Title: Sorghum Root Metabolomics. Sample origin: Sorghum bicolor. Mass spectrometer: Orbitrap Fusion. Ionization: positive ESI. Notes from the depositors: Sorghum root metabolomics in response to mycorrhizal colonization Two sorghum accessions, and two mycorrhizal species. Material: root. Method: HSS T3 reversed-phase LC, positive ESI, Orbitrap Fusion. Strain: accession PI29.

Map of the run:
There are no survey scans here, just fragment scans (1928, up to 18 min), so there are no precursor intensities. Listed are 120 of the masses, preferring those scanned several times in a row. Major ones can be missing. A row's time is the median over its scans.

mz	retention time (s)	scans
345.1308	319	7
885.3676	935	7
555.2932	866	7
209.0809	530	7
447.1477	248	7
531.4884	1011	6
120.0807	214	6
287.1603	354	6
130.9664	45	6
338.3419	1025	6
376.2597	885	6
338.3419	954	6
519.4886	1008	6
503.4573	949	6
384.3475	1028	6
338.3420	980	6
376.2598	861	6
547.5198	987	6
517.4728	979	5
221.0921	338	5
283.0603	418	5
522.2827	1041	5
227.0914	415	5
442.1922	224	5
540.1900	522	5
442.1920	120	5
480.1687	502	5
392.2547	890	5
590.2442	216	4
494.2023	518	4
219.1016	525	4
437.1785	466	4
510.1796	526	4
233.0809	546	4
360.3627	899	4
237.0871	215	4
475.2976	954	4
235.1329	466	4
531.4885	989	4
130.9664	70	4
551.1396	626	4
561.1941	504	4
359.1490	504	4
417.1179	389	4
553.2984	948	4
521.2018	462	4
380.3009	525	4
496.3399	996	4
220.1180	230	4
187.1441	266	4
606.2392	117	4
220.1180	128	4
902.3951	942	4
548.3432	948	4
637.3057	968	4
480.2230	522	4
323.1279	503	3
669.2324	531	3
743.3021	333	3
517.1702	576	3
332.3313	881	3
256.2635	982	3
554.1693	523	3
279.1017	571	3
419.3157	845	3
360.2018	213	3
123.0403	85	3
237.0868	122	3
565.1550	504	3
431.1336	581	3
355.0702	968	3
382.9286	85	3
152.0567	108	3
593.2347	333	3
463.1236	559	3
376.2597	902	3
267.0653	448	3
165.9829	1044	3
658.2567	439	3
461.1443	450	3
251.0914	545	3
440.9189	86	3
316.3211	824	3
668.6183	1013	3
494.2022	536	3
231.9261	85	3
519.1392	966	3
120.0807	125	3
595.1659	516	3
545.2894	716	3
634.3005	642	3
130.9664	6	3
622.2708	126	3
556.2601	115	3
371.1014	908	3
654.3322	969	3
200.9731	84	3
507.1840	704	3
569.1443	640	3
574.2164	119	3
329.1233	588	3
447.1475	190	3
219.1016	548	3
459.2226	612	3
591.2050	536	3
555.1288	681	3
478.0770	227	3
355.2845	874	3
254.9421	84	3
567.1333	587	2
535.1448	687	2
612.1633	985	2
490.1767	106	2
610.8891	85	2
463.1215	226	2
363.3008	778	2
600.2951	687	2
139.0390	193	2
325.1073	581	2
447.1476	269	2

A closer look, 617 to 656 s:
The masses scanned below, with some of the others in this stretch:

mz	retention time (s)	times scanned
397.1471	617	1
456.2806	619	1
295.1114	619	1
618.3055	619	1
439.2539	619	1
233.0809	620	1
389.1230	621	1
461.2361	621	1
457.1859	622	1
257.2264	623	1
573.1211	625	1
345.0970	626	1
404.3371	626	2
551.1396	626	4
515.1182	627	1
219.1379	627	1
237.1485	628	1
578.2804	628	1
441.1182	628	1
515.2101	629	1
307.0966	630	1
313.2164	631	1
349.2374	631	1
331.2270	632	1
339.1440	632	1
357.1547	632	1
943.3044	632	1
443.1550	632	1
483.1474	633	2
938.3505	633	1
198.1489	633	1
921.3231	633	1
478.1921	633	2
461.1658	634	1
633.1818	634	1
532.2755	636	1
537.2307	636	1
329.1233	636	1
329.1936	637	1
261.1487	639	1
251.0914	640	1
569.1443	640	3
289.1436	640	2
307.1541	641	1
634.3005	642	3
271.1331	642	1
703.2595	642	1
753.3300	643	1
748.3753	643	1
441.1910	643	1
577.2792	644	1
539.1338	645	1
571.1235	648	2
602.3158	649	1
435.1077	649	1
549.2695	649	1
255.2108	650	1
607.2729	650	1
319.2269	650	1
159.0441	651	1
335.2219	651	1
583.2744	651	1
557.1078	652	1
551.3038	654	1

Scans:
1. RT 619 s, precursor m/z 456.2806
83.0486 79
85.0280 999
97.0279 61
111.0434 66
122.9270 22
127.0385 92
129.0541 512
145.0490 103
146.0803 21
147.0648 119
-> [M+NH4]+ of C20H38O10; a weak lead is CCCCCCCCOC1OC(COC2OC(C)C(O)C(O)C2O)C(O)C(O)C1O or something close to it.
Ranked candidates for C20H38O10 [M+NH4]+: CCCCCCCCOC1OC(COC2OC(C)C(O)C(O)C2O)C(O)C(O)C1O (0.17); CCCCCCCCOC1OC(CO)C(O)C(O)C1OC1OC(C)C(O)C(O)C1O (0.05); CCCCCCCCOC1OC(CO)C(OC2OC(C)C(O)C(O)C2O)C(O)C1O (0.05); CCCCCCCCOC1OC(CO)C(O)C(OC2OC(C)C(O)C(O)C2O)C1O (0.04); other (0.69)
Fragment ions: 83.0486 C5H7O+; 85.0280 C4H5O2+; 97.0279 C5H5O2+; 111.0434 C6H7O2+; 127.0385 C6H7O3+; 129.0541 C6H9O3+; 145.0490 C6H9O4+; 147.0648 C6H11O4+

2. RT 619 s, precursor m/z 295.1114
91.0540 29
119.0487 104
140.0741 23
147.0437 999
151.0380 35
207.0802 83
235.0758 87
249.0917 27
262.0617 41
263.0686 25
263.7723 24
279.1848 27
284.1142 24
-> Formula candidates: C14H19N2O3S+, score 0.41.

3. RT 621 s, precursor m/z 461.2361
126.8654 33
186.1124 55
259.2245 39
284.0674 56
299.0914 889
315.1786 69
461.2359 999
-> Appears at about the same time as scan 1, and together they fit one molecule, C20H38O10, as [M+NH4]+ there and [M+Na]+ here. So this ion is probably C20H38NaO10+.

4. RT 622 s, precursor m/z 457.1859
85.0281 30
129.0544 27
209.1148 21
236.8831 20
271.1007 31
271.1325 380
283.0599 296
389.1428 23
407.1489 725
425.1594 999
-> Composition C25H29O8+; not identified further.

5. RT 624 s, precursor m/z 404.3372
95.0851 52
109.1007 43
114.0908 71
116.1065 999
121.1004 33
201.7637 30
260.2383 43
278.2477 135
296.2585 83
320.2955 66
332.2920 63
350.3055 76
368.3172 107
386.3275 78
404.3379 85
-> C22H46NO5+; most likely C22H45NO5 as [M+H]+. No structure assigned.
Fragment ions: 95.0851 C7H11+; 109.1007 C8H13+; 114.0908 C6H12NO+; 116.1065 C6H14NO+; 404.3379 C22H46NO5+ (precursor)

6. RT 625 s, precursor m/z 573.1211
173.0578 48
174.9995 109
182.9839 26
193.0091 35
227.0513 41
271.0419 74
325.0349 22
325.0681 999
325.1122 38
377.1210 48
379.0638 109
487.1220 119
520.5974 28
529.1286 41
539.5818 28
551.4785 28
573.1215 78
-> C25H26NaO14+; most likely C25H26O14 as [M+Na]+. No structure assigned.
Fragment ions: 174.9995 C7H4NaO4+; 227.0513 C8H12NaO6+; 271.0419 C9H12NaO8+; 325.0681 C16H14NaO6+; 377.1210 C19H21O8+; 379.0638 C17H15O10+; 487.1220 C24H23O11+ (CH3NaO3 lost); 529.1286 C24H26NaO12+ (CO2 lost); 573.1215 C25H26NaO14+ (precursor)

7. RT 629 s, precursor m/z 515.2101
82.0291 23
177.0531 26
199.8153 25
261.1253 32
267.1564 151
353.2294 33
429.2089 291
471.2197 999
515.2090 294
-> C22H36NaO12+; most likely C22H36O12 as [M+Na]+. No structure assigned.
Fragment ions: 267.1564 C13H24NaO4+; 429.2089 C19H34NaO9+ (C3H2O3 lost); 471.2197 C21H36NaO10+ (CO2 lost); 515.2090 C22H36NaO12+ (precursor)

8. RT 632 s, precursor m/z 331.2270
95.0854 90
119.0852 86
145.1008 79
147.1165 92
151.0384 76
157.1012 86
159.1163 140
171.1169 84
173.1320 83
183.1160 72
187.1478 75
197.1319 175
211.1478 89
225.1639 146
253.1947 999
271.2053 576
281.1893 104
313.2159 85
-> Composition C21H31O3+; not identified further.
Fragment ions: 95.0854 C7H11+; 119.0852 C9H11+; 145.1008 C11H13+; 147.1165 C11H15+; 151.0384 C8H7O3+; 157.1012 C12H13+; 159.1163 C12H15+; 171.1169 C13H15+; 173.1320 C13H17+; 183.1160 C14H15+; 187.1478 C14H19+; 197.1319 C15H17+; 211.1478 C16H19+; 225.1639 C17H21+; 253.1947 C19H25+ (C2H6O3 lost); 271.2053 C19H27O+ (C2H4O2 lost); 281.1893 C20H25O+; 313.2159 C21H29O2+ (H2O lost)

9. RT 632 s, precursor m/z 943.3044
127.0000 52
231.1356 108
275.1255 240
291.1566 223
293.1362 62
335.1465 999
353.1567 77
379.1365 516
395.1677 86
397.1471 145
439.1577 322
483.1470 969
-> Tentative composition C40H56NaO24+.
Fragment ions: 127.0000 C3H4NaO4+; 231.1356 C13H20NaO2+; 291.1566 C15H24NaO4+; 353.1567 C16H26NaO7+; 379.1365 C19H23O8+; 395.1677 C20H27O8+; 397.1471 C19H25O9+; 439.1577 C21H27O10+

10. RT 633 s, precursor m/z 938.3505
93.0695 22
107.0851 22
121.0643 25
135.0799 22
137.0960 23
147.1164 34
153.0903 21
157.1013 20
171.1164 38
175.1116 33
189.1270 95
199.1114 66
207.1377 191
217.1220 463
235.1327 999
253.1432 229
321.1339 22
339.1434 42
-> Tentative composition C40H60NO24+. This ion alone may not settle the call.
Fragment ions: 189.1270 C13H17O+; 199.1114 C14H15O+; 207.1377 C13H19O2+; 217.1220 C14H17O2+; 235.1327 C14H19O3+; 253.1432 C14H21O4+; 339.1434 C17H23O7+

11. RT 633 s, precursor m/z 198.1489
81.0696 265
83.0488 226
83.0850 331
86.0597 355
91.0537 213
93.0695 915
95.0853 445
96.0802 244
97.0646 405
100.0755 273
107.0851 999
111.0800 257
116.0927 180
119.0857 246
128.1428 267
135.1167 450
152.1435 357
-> Composition C11H20NO2+; not identified further.
Fragment ions: 81.0696 C6H9+; 83.0488 C5H7O+; 83.0850 C6H11+; 86.0597 C4H8NO+; 91.0537 C7H7+; 93.0695 C7H9+; 95.0853 C7H11+; 96.0802 C6H10N+; 97.0646 C6H9O+; 100.0755 C5H10NO+ (C6H10O lost); 107.0851 C8H11+ (C3H9NO2 lost); 111.0800 C7H11O+ (C4H9NO lost); 119.0857 C9H11+; 128.1428 C8H18N+ (C3H2O2 lost); 135.1167 C10H15+ (CH5NO2 lost); 152.1435 C10H18N+ (CH2O2 lost)

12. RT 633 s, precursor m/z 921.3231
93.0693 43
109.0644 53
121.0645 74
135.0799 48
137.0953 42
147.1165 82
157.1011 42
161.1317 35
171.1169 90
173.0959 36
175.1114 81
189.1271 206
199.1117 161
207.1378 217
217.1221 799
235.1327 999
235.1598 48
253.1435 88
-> Tentative composition C40H57O24+. This ion alone may not settle the call.
Fragment ions: 93.0693 C7H9+; 109.0644 C7H9O+; 121.0645 C8H9O+; 135.0799 C9H11O+; 137.0953 C9H13O+; 147.1165 C11H15+; 157.1011 C12H13+; 171.1169 C13H15+; 175.1114 C12H15O+; 189.1271 C13H17O+; 199.1117 C14H15O+; 207.1378 C13H19O2+; 217.1221 C14H17O2+; 235.1327 C14H19O3+; 253.1435 C14H21O4+

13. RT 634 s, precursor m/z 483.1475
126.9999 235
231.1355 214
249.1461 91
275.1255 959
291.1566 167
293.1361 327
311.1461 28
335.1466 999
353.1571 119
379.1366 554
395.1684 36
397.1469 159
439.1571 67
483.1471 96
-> C20H28NaO12+; most likely C20H28O12 as [M+Na]+. No structure assigned.

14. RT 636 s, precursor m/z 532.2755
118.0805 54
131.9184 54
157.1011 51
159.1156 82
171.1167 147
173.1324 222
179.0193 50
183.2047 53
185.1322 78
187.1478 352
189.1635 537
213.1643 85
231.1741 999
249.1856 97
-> C25H42NO11+; most likely C25H38O11 as [M+NH4]+. No structure assigned.
Fragment ions: 157.1011 C12H13+; 159.1156 C12H15+; 171.1167 C13H15+; 173.1324 C13H17+; 185.1322 C14H17+; 187.1478 C14H19+; 189.1635 C14H21+; 231.1741 C16H23O+

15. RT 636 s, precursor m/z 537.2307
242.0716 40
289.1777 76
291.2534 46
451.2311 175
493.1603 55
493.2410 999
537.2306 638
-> Comes out with scan 14, and together they fit one molecule, C25H38O11, as [M+NH4]+ there and [M+Na]+ here. The ion is then C25H38NaO11+.

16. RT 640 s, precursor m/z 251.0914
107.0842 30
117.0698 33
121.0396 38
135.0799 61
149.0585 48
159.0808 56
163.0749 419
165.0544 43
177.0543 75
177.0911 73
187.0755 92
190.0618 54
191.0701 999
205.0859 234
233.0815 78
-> C13H15O5+; most likely C13H14O5 as [M+H]+. No structure assigned.
Fragment ions: 135.0799 C9H11O+; 149.0585 C9H9O2+; 159.0808 C11H11O+ (C2H4O4 lost); 163.0749 C10H11O2+ (C3H4O3 lost); 165.0544 C9H9O3+ (C4H6O2 lost); 177.0543 C10H9O3+ (C3H6O2 lost); 177.0911 C11H13O2+ (C2H2O3 lost); 187.0755 C12H11O2+ (CH2O2 + H2O lost); 191.0701 C11H11O3+ (C2H4O2 lost); 205.0859 C12H13O3+ (CH2O2 lost)

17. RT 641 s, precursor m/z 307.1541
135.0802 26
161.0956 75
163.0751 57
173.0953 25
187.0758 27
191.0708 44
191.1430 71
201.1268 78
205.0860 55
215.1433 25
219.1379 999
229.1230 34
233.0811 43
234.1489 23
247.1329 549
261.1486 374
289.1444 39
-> C17H23O5+; most likely C17H22O5 as [M+H]+. No structure assigned.
Fragment ions: 161.0956 C11H13O+; 163.0751 C10H11O2+; 191.1430 C13H19O+; 201.1268 C14H17O+; 205.0860 C12H13O3+; 219.1379 C14H19O2+ (C3H4O3 lost); 247.1329 C15H19O3+ (C2H4O2 lost); 261.1486 C16H21O3+ (CH2O2 lost)

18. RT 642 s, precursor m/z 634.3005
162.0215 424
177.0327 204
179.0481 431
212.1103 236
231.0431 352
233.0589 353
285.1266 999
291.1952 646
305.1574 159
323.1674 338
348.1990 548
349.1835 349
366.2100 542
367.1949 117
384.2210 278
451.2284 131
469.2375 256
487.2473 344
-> Tentative composition C28H48N3O11S+.
Fragment ions: 162.0215 C5H8NO3S+; 212.1103 C11H18NOS+; 291.1952 C18H27O3+; 348.1990 C20H30NO2S+; 366.2100 C16H32NO8+; 367.1949 C16H31O9+; 384.2210 C16H34NO9+; 451.2284 C19H35N2O10+; 469.2375 C19H37N2O11+; 487.2473 C26H37N3O4S+•

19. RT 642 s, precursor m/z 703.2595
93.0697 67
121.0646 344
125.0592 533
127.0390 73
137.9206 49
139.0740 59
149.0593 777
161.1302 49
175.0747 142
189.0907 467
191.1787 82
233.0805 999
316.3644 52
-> Formula candidates: C35H43O15+, score 0.87. If right, neutral C35H42O15, [M+H]+. Assuming C35H43O15+: assigned ions: 233.0805 C13H13O4+, 191.1787 C14H23+, 189.0907 C12H13O2+, 175.0747 C11H11O2+, 149.0593 C9H9O2+, 139.0740 C8H11O2+, 127.0390 C6H7O3+, 125.0592 C7H9O2+, 121.0646 C8H9O+, 93.0697 C7H9+.

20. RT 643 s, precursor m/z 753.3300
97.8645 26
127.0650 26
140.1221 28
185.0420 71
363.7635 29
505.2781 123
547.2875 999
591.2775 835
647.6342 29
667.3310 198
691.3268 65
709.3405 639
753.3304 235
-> C35H54NaO16+; most likely C35H54O16 as [M+Na]+. No structure assigned.
Fragment ions: 185.0420 C6H10NaO5+; 505.2781 C28H41O8+; 591.2775 C31H43O11+; 667.3310 C34H51O13+ (CH3NaO3 lost); 691.3268 C34H52NaO13+ (CH2O3 lost); 753.3304 C35H54NaO16+ (precursor)

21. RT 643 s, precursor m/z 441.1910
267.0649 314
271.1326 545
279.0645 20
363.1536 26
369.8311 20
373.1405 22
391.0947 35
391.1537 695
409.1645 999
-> C25H29O7+; most likely C25H28O7 as [M+H]+. No structure assigned.
Fragment ions: 267.0649 C16H11O4+; 271.1326 C17H19O3+; 391.1537 C24H23O5+

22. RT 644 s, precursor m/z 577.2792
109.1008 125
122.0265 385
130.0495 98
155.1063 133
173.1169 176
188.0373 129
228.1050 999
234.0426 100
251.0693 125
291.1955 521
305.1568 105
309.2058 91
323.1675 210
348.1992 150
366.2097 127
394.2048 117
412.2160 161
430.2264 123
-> Small ions: 173.1169 C9H17O3+, 155.1063 C9H15O2+, 130.0495 C5H8NO3+, 109.1008 C8H13+.

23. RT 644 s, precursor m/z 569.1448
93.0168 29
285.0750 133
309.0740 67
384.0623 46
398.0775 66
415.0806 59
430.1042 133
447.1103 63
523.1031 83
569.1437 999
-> Composition C32H25O10+; not identified further. This scan alone may not settle the call.
Fragment ions: 285.0750 C16H13O5+; 309.0740 C18H13O5+; 384.0623 C23H12O6+•; 398.0775 C24H14O6+•; 415.0806 C24H15O7+; 430.1042 C25H18O7+•; 569.1437 C32H25O10+ (precursor)

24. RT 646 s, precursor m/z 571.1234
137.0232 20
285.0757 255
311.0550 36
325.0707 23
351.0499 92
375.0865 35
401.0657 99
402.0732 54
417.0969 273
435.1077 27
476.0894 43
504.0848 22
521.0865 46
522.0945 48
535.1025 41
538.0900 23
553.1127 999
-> C31H23O11+; most likely C31H22O11 as [M+H]+. No structure assigned.
Fragment ions: 285.0757 C16H13O5+; 553.1127 C31H21O10+ (H2O lost)

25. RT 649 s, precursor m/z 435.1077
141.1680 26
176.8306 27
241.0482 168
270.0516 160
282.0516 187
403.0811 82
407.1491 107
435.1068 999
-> Neutral losses: CH4O to 403.0811. Formula candidates: C24H19O8+, score 0.86. If right, neutral C24H18O8, [M+H]+. Assuming C24H19O8+: assigned product ions: 403.0811 C23H15O7+, 241.0482 C14H9O4+.

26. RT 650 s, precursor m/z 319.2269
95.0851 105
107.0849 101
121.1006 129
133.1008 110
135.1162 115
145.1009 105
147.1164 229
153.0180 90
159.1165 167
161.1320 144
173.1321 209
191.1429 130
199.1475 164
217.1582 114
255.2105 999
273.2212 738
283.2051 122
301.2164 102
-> C20H31O3+; most likely C20H30O3 as [M+H]+. No structure assigned.
Ranked candidates for C20H30O3 [M+H]+: Isosteviol, CC12CCC3C(CCC4C(C)(C(=O)O)CCCC34C)(CC1=O)C2 (0.12); Steviol, C=C1CC23CCC4C(C)(C(=O)O)CCCC4(C)C2CCC1(O)C3 (0.04); other (0.84)
Fragment ions: 95.0851 C7H11+; 107.0849 C8H11+; 121.1006 C9H13+; 133.1008 C10H13+; 135.1162 C10H15+; 145.1009 C11H13+; 147.1164 C11H15+; 159.1165 C12H15+; 161.1320 C12H17+; 173.1321 C13H17+; 191.1429 C13H19O+; 199.1475 C15H19+; 217.1582 C15H21O+; 255.2105 C19H27+ (CH2O2 + H2O lost); 273.2212 C19H29O+ (CH2O2 lost); 283.2051 C20H27O+ (2 H2O lost)

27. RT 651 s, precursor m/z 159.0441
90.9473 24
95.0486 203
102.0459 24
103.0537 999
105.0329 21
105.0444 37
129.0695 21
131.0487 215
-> Composition C10H7O2+; not identified further.
Fragment ions: 103.0537 C8H7+ (C2O2 lost); 131.0487 C9H7O+ (CO lost)

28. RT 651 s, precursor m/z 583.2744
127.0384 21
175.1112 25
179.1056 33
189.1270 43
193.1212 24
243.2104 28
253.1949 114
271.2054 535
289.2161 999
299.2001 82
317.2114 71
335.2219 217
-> C29H43O12+; most likely C29H42O12 as [M+H]+. No structure assigned.
Fragment ions: 189.1270 C13H17O+; 253.1949 C19H25+; 271.2054 C19H27O+; 289.2161 C19H29O2+; 299.2001 C20H27O2+

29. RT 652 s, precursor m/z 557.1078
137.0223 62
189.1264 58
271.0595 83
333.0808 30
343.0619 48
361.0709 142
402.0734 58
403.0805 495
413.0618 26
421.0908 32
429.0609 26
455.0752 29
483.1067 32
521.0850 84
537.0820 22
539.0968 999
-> C30H21O11+; most likely C30H20O11 as [M+H]+. No structure assigned.
Fragment ions: 137.0223 C7H5O3+; 271.0595 C15H11O5+; 403.0805 C23H15O7+; 521.0850 C30H17O9+ (2 H2O lost); 539.0968 C30H19O10+ (H2O lost)

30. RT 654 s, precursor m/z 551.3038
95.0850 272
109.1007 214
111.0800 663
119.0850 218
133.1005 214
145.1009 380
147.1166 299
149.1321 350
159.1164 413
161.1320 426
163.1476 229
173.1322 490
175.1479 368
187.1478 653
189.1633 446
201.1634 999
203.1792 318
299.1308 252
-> Tentative composition C30H47O7S+.
Fragment ions: 95.0850 C7H11+; 109.1007 C8H13+; 111.0800 C7H11O+; 119.0850 C9H11+; 133.1005 C10H13+; 145.1009 C11H13+; 147.1166 C11H15+; 149.1321 C11H17+; 159.1164 C12H15+; 161.1320 C12H17+; 163.1476 C12H19+; 173.1322 C13H17+; 175.1479 C13H19+; 187.1478 C14H19+; 189.1633 C14H21+; 201.1634 C15H21+; 203.1792 C15H23+; 299.1308 C15H23O4S+

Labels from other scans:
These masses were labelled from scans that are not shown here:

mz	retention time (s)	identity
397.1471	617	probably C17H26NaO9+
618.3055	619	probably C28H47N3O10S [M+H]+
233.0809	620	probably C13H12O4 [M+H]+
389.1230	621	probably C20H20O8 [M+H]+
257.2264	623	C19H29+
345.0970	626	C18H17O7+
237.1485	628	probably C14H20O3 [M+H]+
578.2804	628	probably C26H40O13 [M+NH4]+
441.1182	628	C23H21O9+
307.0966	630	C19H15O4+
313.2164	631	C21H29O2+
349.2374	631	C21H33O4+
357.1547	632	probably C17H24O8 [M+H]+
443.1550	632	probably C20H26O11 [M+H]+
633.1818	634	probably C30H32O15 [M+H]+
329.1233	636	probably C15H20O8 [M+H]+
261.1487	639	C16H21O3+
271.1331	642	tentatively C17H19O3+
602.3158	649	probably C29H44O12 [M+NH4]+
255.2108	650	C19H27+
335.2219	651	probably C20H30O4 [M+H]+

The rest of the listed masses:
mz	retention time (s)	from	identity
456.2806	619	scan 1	tentatively CCCCCCCCOC1OC(COC2OC(C)C(O)C(O)C2O)C(O)C(O)C1O or an isomer, C20H38O10 [M+NH4]+
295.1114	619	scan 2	unknown
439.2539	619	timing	probably [M+H]+ of the molecule that gives 456.2806 (C20H38O10)
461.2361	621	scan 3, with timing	probably [M+Na]+ of the molecule that gives 456.2806 (C20H38O10)
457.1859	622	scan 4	probably C25H29O8+
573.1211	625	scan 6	probably C25H26O14 [M+Na]+
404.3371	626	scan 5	probably C22H45NO5 [M+H]+
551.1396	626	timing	probably [M+H]+ of the molecule that gives 573.1211 (C25H26O14)
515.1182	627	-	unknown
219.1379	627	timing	probably [M+H-H2O]+ of the molecule that gives 237.1485 (C14H20O3)
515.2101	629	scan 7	probably C22H36O12 [M+Na]+
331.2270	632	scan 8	C21H31O3+
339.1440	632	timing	probably [M+H-H2O]+ of the molecule that gives 357.1547 (C17H24O8)
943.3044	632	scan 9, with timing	probably [2M+Na]+ of the molecule that gives 483.1474 (C20H28O12)
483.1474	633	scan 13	probably C20H28O12 [M+Na]+
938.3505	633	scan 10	tentatively C40H60NO24+
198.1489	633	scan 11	C11H20NO2+
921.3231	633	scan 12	tentatively C40H57O24+
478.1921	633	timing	probably [M+NH4]+ of the molecule that gives 483.1474 (C20H28O12)
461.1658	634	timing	probably [M+H]+ of the molecule that gives 483.1474 (C20H28O12)
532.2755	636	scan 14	probably C25H38O11 [M+NH4]+
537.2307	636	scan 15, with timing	probably [M+Na]+ of the molecule that gives 532.2755 (C25H38O11)
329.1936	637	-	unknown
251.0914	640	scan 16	probably C13H14O5 [M+H]+
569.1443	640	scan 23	probably C32H25O10+
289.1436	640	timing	probably [M+H-H2O]+ of the molecule that gives 307.1541 (C17H22O5)
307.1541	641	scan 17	probably C17H22O5 [M+H]+
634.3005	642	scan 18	tentatively C28H48N3O11S+
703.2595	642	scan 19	unknown
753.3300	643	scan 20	probably C35H54O16 [M+Na]+
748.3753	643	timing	probably [M+NH4]+ of the molecule that gives 753.3300 (C35H54O16)
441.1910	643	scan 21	probably C25H28O7 [M+H]+
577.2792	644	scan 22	unknown
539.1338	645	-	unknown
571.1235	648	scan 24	probably C31H22O11 [M+H]+
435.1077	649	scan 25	unknown
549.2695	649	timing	probably [M+H-2H2O]+ of the molecule that gives 602.3158 (C29H44O12)
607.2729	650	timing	probably [M+Na]+ of the molecule that gives 602.3158 (C29H44O12)
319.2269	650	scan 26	probably C20H30O3 [M+H]+
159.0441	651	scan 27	C10H7O2+
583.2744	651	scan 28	probably C29H42O12 [M+H]+
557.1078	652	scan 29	probably C30H20O11 [M+H]+
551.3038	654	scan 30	tentatively C30H47O7S+

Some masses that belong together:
- At 619 s, 3 masses probably come from one molecule, tentatively CCCCCCCCOC1OC(COC2OC(C)C(O)C(O)C2O)C(O)C(O)C1O or an isomer (C20H38O10): 456.2806 [M+NH4]+, 439.2539 [M+H]+ and 461.2361 [M+Na]+.
- At 625 s, 2 masses probably come from one molecule, C25H26O14: 573.1211 [M+Na]+ and 551.1396 [M+H]+.
- At 628 s, 2 masses probably come from one molecule, C14H20O3: 237.1485 [M+H]+ and 219.1379 [M+H-H2O]+.
- At 632 s, 2 masses probably come from one molecule, C17H24O8: 357.1547 [M+H]+ and 339.1440 [M+H-H2O]+.
- At 633 s, 4 masses probably come from one molecule, C20H28O12: 483.1474 [M+Na]+, 461.1658 [M+H]+, 478.1921 [M+NH4]+ and 943.3044 [2M+Na]+.
- At 636 s, 2 masses probably come from one molecule, C25H38O11: 532.2755 [M+NH4]+ and 537.2307 [M+Na]+.
- At 641 s, 2 masses probably come from one molecule, C17H22O5: 307.1541 [M+H]+ and 289.1436 [M+H-H2O]+.
- At 643 s, 2 masses probably come from one molecule, C35H54O16: 753.3300 [M+Na]+ and 748.3753 [M+NH4]+.
- At 649 s, 3 masses probably come from one molecule, C29H44O12: 602.3158 [M+NH4]+, 607.2729 [M+Na]+ and 549.2695 [M+H-2H2O]+.